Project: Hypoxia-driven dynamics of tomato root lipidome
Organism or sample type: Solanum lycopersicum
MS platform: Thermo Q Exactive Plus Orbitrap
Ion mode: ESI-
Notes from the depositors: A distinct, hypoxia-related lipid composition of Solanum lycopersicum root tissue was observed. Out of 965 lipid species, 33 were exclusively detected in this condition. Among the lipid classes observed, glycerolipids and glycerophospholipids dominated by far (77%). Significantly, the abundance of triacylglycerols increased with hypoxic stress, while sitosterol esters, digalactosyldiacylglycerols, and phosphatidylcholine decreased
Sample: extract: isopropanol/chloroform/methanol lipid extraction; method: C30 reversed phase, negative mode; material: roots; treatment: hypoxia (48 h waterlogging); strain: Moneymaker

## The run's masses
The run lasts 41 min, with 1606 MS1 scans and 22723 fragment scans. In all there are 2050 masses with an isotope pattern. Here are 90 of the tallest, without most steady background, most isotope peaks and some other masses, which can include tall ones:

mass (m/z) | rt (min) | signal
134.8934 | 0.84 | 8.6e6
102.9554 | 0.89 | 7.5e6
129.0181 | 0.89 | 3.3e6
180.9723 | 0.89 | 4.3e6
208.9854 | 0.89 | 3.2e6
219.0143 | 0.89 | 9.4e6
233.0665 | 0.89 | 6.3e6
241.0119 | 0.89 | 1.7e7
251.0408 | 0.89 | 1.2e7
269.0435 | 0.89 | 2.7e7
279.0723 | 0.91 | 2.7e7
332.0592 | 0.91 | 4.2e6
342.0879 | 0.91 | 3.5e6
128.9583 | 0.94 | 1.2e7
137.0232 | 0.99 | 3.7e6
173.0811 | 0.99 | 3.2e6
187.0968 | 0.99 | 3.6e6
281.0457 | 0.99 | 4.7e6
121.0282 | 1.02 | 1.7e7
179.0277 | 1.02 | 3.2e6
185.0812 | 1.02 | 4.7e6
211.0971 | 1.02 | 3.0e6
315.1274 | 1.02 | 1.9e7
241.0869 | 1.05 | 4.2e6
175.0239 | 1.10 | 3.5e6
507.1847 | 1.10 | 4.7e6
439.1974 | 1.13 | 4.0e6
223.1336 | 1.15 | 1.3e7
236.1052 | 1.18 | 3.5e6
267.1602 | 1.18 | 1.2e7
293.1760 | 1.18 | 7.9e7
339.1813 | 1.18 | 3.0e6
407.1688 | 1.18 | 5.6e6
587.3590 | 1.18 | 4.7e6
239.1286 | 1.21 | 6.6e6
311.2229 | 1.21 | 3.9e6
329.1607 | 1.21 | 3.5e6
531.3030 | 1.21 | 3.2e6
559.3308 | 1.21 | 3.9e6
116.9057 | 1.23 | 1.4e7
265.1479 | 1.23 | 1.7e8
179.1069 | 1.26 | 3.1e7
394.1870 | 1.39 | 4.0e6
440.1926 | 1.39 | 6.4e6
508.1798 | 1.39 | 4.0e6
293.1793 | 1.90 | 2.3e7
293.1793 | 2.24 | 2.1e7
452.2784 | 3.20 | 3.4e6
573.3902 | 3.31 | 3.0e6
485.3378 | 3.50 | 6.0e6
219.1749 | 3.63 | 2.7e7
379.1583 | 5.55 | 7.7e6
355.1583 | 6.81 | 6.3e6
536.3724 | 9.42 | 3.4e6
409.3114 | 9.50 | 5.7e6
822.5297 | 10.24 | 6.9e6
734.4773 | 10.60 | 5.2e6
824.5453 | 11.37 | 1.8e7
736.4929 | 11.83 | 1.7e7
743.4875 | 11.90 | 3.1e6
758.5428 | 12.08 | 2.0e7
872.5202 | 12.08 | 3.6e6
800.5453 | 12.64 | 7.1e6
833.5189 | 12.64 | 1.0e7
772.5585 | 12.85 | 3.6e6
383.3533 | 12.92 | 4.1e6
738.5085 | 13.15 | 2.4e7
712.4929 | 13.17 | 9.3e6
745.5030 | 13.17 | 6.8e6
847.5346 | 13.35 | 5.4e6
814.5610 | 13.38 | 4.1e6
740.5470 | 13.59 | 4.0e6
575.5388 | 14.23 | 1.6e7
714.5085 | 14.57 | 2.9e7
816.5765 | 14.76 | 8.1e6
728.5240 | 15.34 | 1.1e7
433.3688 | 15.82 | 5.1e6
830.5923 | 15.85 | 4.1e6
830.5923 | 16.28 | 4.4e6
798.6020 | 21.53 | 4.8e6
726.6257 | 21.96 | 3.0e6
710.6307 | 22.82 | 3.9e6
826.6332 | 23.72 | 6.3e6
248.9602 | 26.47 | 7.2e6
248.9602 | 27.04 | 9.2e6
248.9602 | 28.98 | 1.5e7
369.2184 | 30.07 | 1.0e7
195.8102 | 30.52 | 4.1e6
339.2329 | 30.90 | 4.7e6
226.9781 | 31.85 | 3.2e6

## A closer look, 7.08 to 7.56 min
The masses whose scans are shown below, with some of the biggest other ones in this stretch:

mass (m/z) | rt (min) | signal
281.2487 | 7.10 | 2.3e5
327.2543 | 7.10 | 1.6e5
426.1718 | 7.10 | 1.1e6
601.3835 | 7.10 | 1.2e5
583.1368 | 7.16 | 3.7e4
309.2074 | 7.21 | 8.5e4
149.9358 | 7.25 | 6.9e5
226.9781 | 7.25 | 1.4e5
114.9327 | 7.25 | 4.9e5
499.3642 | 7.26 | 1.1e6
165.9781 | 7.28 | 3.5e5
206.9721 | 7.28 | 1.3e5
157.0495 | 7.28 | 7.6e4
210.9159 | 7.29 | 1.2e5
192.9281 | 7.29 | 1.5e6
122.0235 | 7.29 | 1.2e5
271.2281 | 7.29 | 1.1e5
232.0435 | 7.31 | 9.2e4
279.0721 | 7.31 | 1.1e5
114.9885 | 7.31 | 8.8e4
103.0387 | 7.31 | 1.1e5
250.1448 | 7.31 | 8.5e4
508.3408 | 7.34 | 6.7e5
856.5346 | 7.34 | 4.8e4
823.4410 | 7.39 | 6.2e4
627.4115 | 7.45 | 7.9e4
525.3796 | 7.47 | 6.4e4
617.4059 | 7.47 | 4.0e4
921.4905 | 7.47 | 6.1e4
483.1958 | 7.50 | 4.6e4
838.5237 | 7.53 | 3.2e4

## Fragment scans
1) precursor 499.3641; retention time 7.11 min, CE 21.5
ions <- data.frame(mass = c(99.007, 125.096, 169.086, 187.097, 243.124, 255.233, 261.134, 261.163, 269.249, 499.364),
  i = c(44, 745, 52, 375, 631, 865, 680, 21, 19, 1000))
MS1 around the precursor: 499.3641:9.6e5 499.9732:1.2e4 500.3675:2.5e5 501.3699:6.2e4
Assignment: Composition C28H51O7-; not identified further. Estimated probability 1.00.
Peak assignments:
187.097 C9H15O4-
243.124 C12H19O5-
255.233 C16H31O2-
261.134 C12H21O6-
499.364 C28H51O7- (precursor)

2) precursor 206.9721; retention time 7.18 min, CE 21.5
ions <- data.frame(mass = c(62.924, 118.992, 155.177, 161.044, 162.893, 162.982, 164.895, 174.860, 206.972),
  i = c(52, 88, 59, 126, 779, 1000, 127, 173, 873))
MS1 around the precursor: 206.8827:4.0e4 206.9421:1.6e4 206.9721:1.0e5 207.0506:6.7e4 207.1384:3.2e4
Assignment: Reads as inorganic or metal-containing ion. Estimated probability 0.80. The spectrum may be mixed.

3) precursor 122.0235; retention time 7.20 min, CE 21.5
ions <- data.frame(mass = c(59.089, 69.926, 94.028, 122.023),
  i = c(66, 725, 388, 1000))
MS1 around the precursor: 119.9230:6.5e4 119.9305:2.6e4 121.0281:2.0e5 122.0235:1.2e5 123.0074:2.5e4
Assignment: Reads as inorganic or metal-containing ion. This scan alone may not settle the call. Estimated probability 0.78.

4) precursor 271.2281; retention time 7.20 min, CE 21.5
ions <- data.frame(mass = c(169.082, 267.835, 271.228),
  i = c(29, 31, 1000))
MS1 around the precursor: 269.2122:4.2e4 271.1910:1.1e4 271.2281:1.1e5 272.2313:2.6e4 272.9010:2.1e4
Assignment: Tentative composition C16H31O3-. This scan alone may not settle the call.

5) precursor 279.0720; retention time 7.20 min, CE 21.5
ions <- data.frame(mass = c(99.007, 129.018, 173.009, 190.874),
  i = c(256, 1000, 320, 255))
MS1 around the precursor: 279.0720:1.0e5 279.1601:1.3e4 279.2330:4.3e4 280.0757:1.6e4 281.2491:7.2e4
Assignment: Tentative composition C10H15O9-. This scan alone may not settle the call.

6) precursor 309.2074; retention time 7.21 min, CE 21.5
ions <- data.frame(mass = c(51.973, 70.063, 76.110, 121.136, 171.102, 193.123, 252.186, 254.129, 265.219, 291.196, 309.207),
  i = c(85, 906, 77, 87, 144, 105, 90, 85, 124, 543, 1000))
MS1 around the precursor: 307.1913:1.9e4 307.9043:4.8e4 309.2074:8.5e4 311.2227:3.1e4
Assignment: Ion C18H29O4-, likely [M-H]- of C18H30O4; structure open.

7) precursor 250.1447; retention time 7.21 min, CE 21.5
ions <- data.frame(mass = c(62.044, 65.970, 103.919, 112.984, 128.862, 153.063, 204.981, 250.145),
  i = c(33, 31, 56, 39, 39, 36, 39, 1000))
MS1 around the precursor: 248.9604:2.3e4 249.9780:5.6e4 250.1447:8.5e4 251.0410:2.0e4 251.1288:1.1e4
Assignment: Reads as inorganic or metal-containing ion. This scan alone may not settle the call. Estimated probability 0.78.

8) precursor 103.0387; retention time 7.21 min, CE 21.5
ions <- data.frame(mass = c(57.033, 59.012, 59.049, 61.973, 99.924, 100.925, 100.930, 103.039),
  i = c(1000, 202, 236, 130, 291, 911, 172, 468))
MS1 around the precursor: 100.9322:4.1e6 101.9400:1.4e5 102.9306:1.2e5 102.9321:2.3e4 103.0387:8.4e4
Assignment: Losses from the precursor: CH2O2 to 57.033. The spectrum may be mixed.

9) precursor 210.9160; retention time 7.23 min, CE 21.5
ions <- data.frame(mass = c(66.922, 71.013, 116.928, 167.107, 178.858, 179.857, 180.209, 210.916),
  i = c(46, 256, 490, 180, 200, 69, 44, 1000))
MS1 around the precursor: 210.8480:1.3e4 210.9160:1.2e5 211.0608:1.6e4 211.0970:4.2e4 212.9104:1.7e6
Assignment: Reads as inorganic or metal-containing ion. Estimated probability 0.80.

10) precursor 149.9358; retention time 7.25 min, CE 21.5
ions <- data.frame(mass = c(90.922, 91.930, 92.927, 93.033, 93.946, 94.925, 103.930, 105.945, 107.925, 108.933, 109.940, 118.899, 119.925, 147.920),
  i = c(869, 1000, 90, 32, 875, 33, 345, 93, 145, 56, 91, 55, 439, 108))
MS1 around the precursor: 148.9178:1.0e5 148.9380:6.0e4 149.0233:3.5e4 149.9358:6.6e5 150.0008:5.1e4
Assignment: Reads as inorganic or metal-containing ion. Estimated probability 0.80.

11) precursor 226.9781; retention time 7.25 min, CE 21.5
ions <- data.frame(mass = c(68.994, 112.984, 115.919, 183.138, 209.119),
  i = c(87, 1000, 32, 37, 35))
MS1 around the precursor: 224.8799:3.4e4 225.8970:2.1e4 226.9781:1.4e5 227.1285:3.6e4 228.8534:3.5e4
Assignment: Reads as inorganic or metal-containing ion. This scan alone may not settle the call. Estimated probability 0.78.

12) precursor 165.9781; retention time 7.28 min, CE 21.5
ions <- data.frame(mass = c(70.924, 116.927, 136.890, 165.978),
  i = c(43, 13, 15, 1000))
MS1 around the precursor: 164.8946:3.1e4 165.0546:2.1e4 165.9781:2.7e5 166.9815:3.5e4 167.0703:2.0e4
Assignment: Reads as inorganic or metal-containing ion. Estimated probability 0.80.

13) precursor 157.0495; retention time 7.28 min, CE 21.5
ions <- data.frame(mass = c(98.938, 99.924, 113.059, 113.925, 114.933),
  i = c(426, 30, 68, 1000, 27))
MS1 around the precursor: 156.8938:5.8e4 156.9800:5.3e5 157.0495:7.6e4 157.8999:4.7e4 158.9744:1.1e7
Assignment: Reads as inorganic or metal-containing ion. Estimated probability 0.80. The spectrum may be mixed.

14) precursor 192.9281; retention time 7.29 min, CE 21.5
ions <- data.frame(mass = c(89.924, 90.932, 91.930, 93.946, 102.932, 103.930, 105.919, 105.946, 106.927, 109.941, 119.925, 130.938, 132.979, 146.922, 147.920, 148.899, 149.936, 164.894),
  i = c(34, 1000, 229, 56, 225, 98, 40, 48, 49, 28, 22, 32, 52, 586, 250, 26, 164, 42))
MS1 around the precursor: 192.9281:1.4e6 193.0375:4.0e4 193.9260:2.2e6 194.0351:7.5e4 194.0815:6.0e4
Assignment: Reads as inorganic or metal-containing ion. Estimated probability 0.80.

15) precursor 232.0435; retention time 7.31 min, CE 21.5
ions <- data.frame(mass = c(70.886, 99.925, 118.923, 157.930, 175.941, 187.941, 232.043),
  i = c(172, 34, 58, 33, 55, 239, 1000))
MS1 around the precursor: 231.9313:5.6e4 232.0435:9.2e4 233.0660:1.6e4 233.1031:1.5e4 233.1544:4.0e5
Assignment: Reads as inorganic or metal-containing ion. Estimated probability 0.80.

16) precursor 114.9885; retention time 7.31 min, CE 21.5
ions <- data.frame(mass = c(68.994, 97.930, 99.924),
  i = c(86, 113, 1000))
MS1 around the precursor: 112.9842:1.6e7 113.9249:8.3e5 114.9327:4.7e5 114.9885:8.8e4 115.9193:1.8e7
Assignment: Reads as inorganic or metal-containing ion. This scan alone may not settle the call. Estimated probability 0.78. The spectrum may be mixed.

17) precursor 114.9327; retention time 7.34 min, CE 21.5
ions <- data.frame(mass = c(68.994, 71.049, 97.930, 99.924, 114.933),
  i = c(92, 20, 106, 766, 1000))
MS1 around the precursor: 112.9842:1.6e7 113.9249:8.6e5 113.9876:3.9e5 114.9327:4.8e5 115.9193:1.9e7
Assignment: Reads as inorganic or metal-containing ion. This scan alone may not settle the call. Estimated probability 0.78.

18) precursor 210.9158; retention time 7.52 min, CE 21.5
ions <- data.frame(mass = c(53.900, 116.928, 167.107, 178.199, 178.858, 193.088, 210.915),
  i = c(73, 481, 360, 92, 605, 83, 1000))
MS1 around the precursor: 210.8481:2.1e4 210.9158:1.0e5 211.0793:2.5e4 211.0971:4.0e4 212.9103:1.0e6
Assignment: Reads as inorganic or metal-containing ion. Estimated probability 0.80.

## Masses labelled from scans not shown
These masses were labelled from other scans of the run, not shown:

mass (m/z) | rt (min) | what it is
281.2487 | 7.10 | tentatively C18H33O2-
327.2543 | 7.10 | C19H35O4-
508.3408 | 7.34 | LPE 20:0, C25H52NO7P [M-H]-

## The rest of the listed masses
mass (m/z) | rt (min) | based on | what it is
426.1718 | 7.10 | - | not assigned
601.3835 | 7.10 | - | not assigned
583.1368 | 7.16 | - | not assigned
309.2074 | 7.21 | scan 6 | probably C18H30O4 [M-H]-
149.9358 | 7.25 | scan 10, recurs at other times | probably an inorganic or metal-containing ion (perhaps background, or a peak's tail)
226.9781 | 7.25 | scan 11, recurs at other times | probably an inorganic or metal-containing ion (perhaps background, or a peak's tail)
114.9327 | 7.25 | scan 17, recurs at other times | probably an inorganic or metal-containing ion (perhaps background, or a peak's tail)
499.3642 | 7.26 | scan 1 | C28H51O7-
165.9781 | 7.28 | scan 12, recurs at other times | probably an inorganic or metal-containing ion (perhaps background, or a peak's tail)
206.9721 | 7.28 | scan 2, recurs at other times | probably an inorganic or metal-containing ion (perhaps background, or a peak's tail)
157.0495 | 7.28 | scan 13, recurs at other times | probably an inorganic or metal-containing ion (perhaps background, or a peak's tail)
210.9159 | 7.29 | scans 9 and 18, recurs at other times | probably an inorganic or metal-containing ion (perhaps background, or a peak's tail)
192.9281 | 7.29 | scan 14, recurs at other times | probably an inorganic or metal-containing ion (perhaps background, or a peak's tail)
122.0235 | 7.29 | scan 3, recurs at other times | probably an inorganic or metal-containing ion (perhaps background, or a peak's tail)
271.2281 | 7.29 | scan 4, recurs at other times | tentatively C16H31O3- (perhaps background, or a peak's tail)
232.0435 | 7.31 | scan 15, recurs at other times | probably an inorganic or metal-containing ion (perhaps background, or a peak's tail)
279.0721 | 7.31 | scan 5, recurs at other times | tentatively C10H15O9- (perhaps background, or a peak's tail)
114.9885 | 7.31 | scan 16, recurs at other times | probably an inorganic or metal-containing ion (perhaps background, or a peak's tail)
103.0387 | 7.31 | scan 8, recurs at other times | not assigned (perhaps background, or a peak's tail)
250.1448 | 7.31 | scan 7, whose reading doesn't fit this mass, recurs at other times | not assigned (perhaps background, or a peak's tail)
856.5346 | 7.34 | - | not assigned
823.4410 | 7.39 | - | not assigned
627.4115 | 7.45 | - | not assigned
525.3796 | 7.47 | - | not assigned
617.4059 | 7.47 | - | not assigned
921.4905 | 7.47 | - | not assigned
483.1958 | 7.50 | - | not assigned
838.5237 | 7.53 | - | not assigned